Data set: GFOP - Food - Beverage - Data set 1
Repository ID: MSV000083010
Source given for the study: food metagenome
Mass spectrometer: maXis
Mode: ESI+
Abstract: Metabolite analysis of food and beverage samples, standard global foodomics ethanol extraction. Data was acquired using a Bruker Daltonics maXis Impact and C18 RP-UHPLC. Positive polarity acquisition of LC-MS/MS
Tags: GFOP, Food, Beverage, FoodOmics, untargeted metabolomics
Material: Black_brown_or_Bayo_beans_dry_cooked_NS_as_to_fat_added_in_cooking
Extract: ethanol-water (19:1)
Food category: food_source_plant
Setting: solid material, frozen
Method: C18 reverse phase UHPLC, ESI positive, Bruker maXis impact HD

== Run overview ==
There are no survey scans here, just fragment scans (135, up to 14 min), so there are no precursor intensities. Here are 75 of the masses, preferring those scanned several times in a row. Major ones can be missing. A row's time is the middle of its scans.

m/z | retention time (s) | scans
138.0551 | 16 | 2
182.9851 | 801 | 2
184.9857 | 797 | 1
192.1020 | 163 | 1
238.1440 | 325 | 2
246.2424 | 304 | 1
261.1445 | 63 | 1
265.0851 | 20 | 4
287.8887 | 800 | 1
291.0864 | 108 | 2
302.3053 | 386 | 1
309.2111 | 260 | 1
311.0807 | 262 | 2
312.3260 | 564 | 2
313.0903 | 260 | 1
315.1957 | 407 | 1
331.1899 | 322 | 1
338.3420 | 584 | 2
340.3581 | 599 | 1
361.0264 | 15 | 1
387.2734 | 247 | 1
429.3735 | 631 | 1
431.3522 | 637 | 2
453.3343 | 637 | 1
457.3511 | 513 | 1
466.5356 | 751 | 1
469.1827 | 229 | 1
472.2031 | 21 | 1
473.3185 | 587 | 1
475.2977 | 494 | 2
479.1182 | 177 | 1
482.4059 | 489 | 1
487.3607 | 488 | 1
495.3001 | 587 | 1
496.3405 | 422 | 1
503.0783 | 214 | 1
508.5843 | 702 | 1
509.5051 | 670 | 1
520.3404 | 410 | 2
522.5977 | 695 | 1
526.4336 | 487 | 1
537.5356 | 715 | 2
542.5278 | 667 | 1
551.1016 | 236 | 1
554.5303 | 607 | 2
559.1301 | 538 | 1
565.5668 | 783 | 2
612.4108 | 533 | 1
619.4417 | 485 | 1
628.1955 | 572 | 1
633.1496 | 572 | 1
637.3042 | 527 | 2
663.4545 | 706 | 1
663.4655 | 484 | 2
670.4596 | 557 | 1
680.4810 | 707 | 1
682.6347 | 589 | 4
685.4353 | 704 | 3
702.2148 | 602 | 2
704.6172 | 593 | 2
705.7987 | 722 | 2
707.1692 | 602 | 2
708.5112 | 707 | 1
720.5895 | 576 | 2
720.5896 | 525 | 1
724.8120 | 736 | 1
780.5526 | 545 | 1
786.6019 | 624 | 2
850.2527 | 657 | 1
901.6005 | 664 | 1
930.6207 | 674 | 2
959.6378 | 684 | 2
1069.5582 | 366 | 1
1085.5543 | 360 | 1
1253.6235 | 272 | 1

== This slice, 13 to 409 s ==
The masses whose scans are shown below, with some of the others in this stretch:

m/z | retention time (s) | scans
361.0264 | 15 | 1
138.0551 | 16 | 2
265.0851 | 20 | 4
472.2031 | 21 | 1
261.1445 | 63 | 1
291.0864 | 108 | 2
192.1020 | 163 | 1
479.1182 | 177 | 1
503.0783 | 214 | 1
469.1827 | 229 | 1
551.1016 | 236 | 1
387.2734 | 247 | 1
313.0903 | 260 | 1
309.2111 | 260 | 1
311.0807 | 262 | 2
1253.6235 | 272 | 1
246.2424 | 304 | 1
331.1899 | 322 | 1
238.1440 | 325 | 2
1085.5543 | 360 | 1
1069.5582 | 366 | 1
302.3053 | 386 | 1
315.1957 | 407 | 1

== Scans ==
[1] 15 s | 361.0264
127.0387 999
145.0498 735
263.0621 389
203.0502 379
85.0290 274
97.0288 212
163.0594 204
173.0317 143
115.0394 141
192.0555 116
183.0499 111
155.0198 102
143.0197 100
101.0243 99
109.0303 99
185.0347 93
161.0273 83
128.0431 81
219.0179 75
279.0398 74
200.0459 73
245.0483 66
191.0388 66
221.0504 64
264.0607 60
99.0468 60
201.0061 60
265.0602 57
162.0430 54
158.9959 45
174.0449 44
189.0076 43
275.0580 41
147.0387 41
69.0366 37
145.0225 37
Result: Likely inorganic or metal-containing ion. A better scan would help confirm this.

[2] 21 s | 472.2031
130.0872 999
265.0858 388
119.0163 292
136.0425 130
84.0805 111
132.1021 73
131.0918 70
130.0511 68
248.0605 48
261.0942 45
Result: Best ion formula, uncertain: C18H34NO13+.
Assigned peaks: 132.1021 = C6H14NO2+; 130.0872 = C6H12NO2+; 84.0805 = C5H10N+

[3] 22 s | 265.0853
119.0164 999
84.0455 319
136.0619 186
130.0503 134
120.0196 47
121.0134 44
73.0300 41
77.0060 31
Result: Likely Glutamyl-S-methylcysteine, CSCC(NC(=O)CCC(N)C(=O)O)C(=O)O (C9H16N2O5S, [M+H]+). Likely class: Carboxylic acids and derivatives.
Assigned peaks: 130.0503 = C5H8NO3+ (piece *C(=O)CCC(N)C(=O)O); 121.0134 = C3H5O5+; 119.0164 = C4H7O2S+ (piece *C(CSC)C(=O)O); 84.0455 = C4H6NO+
Candidates for C9H16N2O5S [M+H]+, with the chance of each: Glutamyl-S-methylcysteine, CSCC(NC(=O)CCC(N)C(=O)O)C(=O)O, p=0.71; other, p=0.29

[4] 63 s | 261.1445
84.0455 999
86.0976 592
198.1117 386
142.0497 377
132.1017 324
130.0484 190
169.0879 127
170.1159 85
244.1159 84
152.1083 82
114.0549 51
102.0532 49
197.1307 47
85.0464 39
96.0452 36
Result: [M+H]+ of C11H20N2O5; probably gamma-Glutamylleucine, CC(C)CC(NC(=O)CCC(N)C(=O)O)C(=O)O or a near isomer. Likely class: Carboxylic acids and derivatives. A better scan would help confirm this.
Assigned peaks: 142.0497 = C6H8NO3+; 132.1017 = C6H14NO2+; 114.0549 = C5H8NO2+; 84.0455 = C4H6NO+
Candidates for C11H20N2O5 [M+H]+, with the chance of each: gamma-Glutamylleucine, CC(C)CC(NC(=O)CCC(N)C(=O)O)C(=O)O, p=0.32; gamma-Glu-Ile, CCC(C)C(NC(=O)CCC(N)C(=O)O)C(=O)O, p=0.09; other, p=0.59

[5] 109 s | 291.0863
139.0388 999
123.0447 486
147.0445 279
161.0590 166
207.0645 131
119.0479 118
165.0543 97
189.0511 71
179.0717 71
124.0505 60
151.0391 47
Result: [M+H]+ of epicatechin (C15H14O6); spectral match. Oc1cc(O)c2c(c1)OC(c1ccc(O)c(O)c1)C(O)C2 The spectrum does not separate it from 3`,4,4`,5,7-Pentahydroxyflavan (Oc1cc(O)c2c(c1)OC(c1ccc(O)c(O)c1)CC2O). Class: Phenylpropanoids and polyketides > Flavonoids.
Assigned peaks: 165.0543 = C9H9O3+; 161.0590 = C10H9O2+; 151.0391 = C8H7O3+; 147.0445 = C9H7O2+; 139.0388 = C7H7O3+; 123.0447 = C7H7O2+

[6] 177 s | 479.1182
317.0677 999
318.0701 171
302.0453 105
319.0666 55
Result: The ion is C22H23O12+.

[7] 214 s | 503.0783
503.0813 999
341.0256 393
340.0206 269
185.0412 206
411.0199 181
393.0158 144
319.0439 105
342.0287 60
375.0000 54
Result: The ion is C21H20NaO13+.

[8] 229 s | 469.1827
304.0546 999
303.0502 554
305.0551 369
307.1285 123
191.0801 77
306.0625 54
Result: Best ion formula, uncertain: C21H29N2O10+. A better scan would help confirm this.
Assigned peaks: 307.1285 = C15H19N2O5+; 306.0625 = C14H12NO7+; 304.0546 = C10H12N2O9+•

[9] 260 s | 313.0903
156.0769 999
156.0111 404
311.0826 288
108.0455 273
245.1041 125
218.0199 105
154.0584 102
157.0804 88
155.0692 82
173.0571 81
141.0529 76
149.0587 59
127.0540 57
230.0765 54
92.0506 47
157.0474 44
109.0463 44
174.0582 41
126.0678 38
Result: Small ions: 156.0769 C6H10N3O2+, 127.0540 C10H7+.

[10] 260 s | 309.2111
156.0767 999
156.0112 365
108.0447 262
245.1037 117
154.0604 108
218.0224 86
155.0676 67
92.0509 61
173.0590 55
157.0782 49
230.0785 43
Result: Small ions: 108.0447 C6H6NO+.

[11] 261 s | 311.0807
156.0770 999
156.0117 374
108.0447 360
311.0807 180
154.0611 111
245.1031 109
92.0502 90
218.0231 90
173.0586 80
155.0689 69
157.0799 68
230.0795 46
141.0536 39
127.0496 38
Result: Likely Sulfadimethoxine, COc1cc(NS(=O)(=O)c2ccc(N)cc2)nc(OC)n1 (C12H14N4O4S, [M+H]+). Likely class: Benzene and substituted derivatives.
Assigned peaks: 311.0807 = precursor; 245.1031 = C12H13N4O2+; 218.0231 = C6H8N3O4S+ (piece *S(=O)(=O)Nc1cc(OC)nc(OC)n1); 156.0770 = C6H10N3O2+ (piece *Nc1cc(OC)nc(OC)n1); 156.0117 = C6H6NO2S+ (piece *S(=O)(=O)c1ccc(N)cc1); 154.0611 = C6H8N3O2+ (piece *Nc1cc(OC)nc(OC)n1); 108.0447 = C6H6NO+; 92.0502 = C6H6N+ (piece *c1ccc(N)cc1)
Candidates for C12H14N4O4S [M+H]+, with the chance of each: Sulfadimethoxine, COc1cc(NS(=O)(=O)c2ccc(N)cc2)nc(OC)n1, p=0.79; sulphamoprine, COc1cc(OC)nc(NS(=O)(=O)c2ccc(N)cc2)n1, p=0.09; Sulfadoxine, COc1ncnc(NS(=O)(=O)c2ccc(N)cc2)c1OC, p=0.05; other, p=0.07

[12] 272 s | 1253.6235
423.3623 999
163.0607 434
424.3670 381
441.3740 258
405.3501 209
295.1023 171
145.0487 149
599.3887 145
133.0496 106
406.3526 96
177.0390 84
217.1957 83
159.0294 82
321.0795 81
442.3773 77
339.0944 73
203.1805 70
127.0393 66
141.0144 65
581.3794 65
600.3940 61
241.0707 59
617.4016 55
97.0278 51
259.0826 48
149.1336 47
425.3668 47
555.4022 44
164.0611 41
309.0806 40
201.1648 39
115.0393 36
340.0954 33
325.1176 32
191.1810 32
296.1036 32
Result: Tentatively CC1(C)CC(OC2OCC(O)C(O)C2OC2OC(CO)C(O)C(O)C2O)C2(C)CCC3(C)C(=CCC4C5(C)CCC(OC6OC(C(=O)O)C(O)C(O)C6OC6OC(CO)C(O)C(O)C6OC6OC(CO)C(O)C(O)C6O)C(C)(CO)C5CCC43C)C2C1 or a related isomer (C59H96O28, [M+H]+).
Assigned peaks: 441.3740 = C30H49O2+; 423.3623 = C30H47O+; 295.1023 = C11H19O9+; 259.0826 = C11H15O7+; 241.0707 = C11H13O6+; 217.1957 = C16H25+; 203.1805 = C15H23+; 177.0390 = C6H9O6+; 163.0607 = C6H11O5+; 159.0294 = C6H7O5+; 149.1336 = C11H17+; 133.0496 = C5H9O4+; 127.0393 = C6H7O3+; 97.0278 = C5H5O2+

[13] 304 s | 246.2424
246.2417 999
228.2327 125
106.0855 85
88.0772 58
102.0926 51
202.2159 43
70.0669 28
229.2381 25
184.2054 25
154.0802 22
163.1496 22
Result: The ion is C14H32NO2+. A better scan would help confirm this.
Assigned peaks: 246.2417 = precursor; 228.2327 = C14H30NO+; 202.2159 = C12H28NO+; 184.2054 = C12H26N+; 106.0855 = C4H12NO2+
Candidates for C14H28O2 [M+NH4]+, with the chance of each: Myristic acid, CCCCCCCCCCCCCC(=O)O, p=0.29; other, p=0.71

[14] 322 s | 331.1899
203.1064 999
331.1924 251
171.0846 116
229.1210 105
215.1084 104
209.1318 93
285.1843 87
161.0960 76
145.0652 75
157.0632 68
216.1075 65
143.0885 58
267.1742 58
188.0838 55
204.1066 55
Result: Tentatively 15-Hydroxy-7-oxodehydroabietic acid, CC(C)(O)c1ccc2c(c1)C(=O)CC1C(C)(C(=O)O)CCCC21C or a related isomer (C20H26O4, [M+H]+).
Assigned peaks: 331.1924 = precursor; 285.1843 = C19H25O2+; 267.1742 = C19H23O+; 203.1064 = C13H15O2+; 161.0960 = C11H13O+; 145.0652 = C10H9O+
Candidates for C20H26O4 [M+H]+, with the chance of each: 15-Hydroxy-7-oxodehydroabietic acid, CC(C)(O)c1ccc2c(c1)C(=O)CC1C(C)(C(=O)O)CCCC21C, p=0.39; other, p=0.61

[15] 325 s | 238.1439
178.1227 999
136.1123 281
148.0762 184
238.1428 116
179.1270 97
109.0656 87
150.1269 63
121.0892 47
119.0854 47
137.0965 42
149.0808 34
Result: Ion C13H20NO3+, likely [M+H]+ of C13H19NO3; structure open.
Assigned peaks: 238.1428 = precursor; 178.1227 = C11H16NO+; 148.0762 = C9H10NO+; 137.0965 = C9H13O+; 136.1123 = C9H14N+; 119.0854 = C9H11+; 109.0656 = C7H9O+

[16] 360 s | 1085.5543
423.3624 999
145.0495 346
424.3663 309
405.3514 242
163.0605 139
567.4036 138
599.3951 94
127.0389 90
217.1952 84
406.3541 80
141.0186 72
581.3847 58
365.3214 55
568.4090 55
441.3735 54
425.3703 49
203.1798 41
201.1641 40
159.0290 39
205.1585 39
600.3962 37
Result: [M+H]+ of C54H84O22; probably CC1=C(O)C(=O)CC(OC2CC(C)(C)CC3C4=CCC5C6(C)CCC(OC7OC(C(=O)O)C(O)C(O)C7OC7OC(CO)C(O)C(O)C7OC7OC(CO)C(O)C(O)C7O)C(C)(CO)C6CCC5(C)C4(C)CCC23C)O1 or a near isomer. Likely class: Prenol lipids.
Assigned peaks: 599.3951 = C36H55O7+; 441.3735 = C30H49O2+; 423.3624 = C30H47O+; 405.3514 = C30H45+; 365.3214 = C27H41+; 217.1952 = C16H25+; 203.1798 = C15H23+; 163.0605 = C6H11O5+; 145.0495 = C6H9O4+; 141.0186 = C6H5O4+; 127.0389 = C6H7O3+

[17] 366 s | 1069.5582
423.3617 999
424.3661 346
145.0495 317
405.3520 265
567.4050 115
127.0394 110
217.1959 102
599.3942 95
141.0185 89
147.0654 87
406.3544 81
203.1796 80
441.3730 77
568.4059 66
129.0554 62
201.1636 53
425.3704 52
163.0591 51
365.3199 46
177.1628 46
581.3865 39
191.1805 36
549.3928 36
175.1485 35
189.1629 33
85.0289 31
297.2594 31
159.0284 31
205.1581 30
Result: [M+H]+ of C54H84O21; probably Soyasaponin bg, CC1=C(O)C(=O)CC(OC2CC(C)(C)CC3C4=CCC5C6(C)CCC(OC7OC(C(=O)O)C(O)C(O)C7OC7OC(CO)C(O)C(O)C7OC7OC(C)C(O)C(O)C7O)C(C)(CO)C6CCC5(C)C4(C)CCC23C)O1 or a near isomer.
Assigned peaks: 599.3942 = C36H55O7+; 441.3730 = C30H49O2+; 423.3617 = C30H47O+; 405.3520 = C30H45+; 365.3199 = C27H41+; 217.1959 = C16H25+; 203.1796 = C15H23+; 201.1636 = C15H21+; 147.0654 = C6H11O4+; 145.0495 = C6H9O4+; 141.0185 = C6H5O4+; 129.0554 = C6H9O3+; 127.0394 = C6H7O3+

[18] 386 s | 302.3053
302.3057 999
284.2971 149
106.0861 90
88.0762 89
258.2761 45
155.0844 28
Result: Ion C18H40NO2+, likely [M+H]+ of C18H39NO2; structure open.

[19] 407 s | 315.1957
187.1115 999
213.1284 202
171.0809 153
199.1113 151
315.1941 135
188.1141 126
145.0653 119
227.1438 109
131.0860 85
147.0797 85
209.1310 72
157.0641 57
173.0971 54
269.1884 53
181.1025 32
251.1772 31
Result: [M+H]+, C20H26O3, CC(C)c1ccc2c(c1)C(=O)CC1C(C)(C(=O)O)CCCC21C, 1,4a-dimethyl-9-oxo-7-propan-2-yl-3,4,10,10a-tetrahydro-2H-phenanthrene-1-carboxylic acid [level 2]. Belongs to Prenol lipids.
Assigned peaks: 315.1941 = precursor; 227.1438 = C16H19O+; 213.1284 = C15H17O+; 199.1113 = C14H15O+; 187.1115 = C13H15O+; 181.1025 = C14H13+; 173.0971 = C12H13O+; 171.0809 = C12H11O+; 157.0641 = C11H9O+; 147.0797 = C10H11O+; 145.0653 = C10H9O+; 131.0860 = C10H11+

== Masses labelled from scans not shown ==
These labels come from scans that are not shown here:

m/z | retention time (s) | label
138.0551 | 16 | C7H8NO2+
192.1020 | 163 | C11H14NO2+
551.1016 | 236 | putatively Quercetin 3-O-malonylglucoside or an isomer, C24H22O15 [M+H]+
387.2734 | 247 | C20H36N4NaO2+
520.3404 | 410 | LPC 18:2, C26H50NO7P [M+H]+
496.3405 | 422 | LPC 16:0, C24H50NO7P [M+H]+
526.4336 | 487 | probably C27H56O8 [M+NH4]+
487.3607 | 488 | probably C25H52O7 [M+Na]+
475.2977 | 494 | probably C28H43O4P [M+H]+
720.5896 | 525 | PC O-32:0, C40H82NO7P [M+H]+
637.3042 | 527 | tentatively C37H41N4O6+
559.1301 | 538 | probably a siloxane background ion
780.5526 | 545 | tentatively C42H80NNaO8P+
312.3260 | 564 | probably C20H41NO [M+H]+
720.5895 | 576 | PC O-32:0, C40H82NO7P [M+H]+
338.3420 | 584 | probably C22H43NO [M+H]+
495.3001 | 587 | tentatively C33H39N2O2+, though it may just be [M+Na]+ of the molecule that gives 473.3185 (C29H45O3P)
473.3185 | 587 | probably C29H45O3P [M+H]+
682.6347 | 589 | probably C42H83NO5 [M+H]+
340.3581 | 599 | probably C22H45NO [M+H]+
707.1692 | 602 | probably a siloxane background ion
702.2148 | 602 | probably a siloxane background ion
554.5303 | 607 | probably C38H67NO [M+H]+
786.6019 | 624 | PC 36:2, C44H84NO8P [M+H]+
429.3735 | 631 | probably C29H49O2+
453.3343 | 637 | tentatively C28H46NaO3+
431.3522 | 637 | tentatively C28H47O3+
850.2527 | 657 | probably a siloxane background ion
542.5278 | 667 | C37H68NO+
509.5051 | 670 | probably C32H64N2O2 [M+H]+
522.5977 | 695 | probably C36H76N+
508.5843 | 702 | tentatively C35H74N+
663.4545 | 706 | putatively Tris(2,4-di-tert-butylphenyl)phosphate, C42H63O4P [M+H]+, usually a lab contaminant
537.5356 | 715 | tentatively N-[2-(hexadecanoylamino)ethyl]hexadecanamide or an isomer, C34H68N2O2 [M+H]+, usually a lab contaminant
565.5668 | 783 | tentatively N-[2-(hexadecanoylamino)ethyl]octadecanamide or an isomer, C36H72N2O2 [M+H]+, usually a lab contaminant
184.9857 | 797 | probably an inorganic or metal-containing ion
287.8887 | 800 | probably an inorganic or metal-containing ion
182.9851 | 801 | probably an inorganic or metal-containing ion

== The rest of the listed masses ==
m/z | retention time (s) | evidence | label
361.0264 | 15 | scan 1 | probably an inorganic or metal-containing ion
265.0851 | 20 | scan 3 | likely Glutamyl-S-methylcysteine, C9H16N2O5S [M+H]+
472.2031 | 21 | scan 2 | tentatively C18H34NO13+
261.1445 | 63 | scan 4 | likely gamma-Glutamylleucine or an isomer, C11H20N2O5 [M+H]+
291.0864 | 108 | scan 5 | putatively epicatechin or an isomer, C15H14O6 [M+H]+
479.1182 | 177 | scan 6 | probably C22H23O12+
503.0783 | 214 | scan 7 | probably C21H20NaO13+
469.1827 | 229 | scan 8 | tentatively C21H29N2O10+
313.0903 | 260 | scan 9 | unlabelled
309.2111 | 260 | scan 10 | unlabelled
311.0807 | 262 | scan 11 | likely Sulfadimethoxine, C12H14N4O4S [M+H]+, often an added standard
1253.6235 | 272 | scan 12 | tentatively CC1(C)CC(OC2OCC(O)C(O)C2OC2OC(CO)C(O)C(O)C2O)C2(C)CCC3(C)C(=CCC4C5(C)CCC(OC6OC(C(=O)O)C(O)C(O)C6OC6OC(CO)C(O)C(O)C6OC6OC(CO)C(O)C(O)C6O)C(C)(CO)C5CCC43C)C2C1 or an isomer, C59H96O28 [M+H]+
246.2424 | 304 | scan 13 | probably C14H32NO2+
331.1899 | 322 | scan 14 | tentatively 15-Hydroxy-7-oxodehydroabietic acid or an isomer, C20H26O4 [M+H]+
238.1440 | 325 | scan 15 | probably C13H19NO3 [M+H]+
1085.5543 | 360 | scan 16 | likely CC1=C(O)C(=O)CC(OC2CC(C)(C)CC3C4=CCC5C6(C)CCC(OC7OC(C(=O)O)C(O)C(O)C7OC7OC(CO)C(O)C(O)C7OC7OC(CO)C(O)C(O)C7O)C(C)(CO)C6CCC5(C)C4(C)CCC23C)O1 or an isomer, C54H84O22 [M+H]+
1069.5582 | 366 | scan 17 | likely Soyasaponin bg or an isomer, C54H84O21 [M+H]+
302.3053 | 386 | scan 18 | probably C18H39NO2 [M+H]+
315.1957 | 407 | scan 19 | putatively 1,4a-dimethyl-9-oxo-7-propan-2-yl-3,4,10,10a-tetrahydro-2H-phenanthrene-1-carboxylic acid, C20H26O3 [M+H]+
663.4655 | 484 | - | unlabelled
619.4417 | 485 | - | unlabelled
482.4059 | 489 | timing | probably [M+NH4]+ of the molecule that gives 487.3607 (C25H52O7)
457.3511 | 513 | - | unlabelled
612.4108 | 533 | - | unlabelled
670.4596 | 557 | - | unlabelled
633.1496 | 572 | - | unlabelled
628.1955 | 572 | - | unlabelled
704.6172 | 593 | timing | probably [M+Na]+ of the molecule that gives 682.6347 (C42H83NO5)
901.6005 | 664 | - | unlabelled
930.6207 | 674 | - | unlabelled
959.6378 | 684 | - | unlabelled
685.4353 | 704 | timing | probably [M+Na]+ of the molecule that gives 663.4545 (putatively Tris(2,4-di-tert-butylphenyl)phosphate), usually a lab contaminant
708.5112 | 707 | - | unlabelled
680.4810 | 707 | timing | probably [M+NH4]+ of the molecule that gives 663.4545 (putatively Tris(2,4-di-tert-butylphenyl)phosphate), usually a lab contaminant
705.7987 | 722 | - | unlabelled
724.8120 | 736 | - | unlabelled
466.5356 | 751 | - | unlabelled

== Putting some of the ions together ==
- At 488 s, 2 masses probably come from one molecule, C25H52O7: 487.3607 [M+Na]+ and 482.4059 [M+NH4]+.
- At 589 s, 2 masses probably come from one molecule, C42H83NO5: 682.6347 [M+H]+ and 704.6172 [M+Na]+.
- At 706 s, 3 masses probably come from one molecule, putatively Tris(2,4-di-tert-butylphenyl)phosphate (C42H63O4P), usually a lab contaminant: 663.4545 [M+H]+, 685.4353 [M+Na]+ and 680.4810 [M+NH4]+.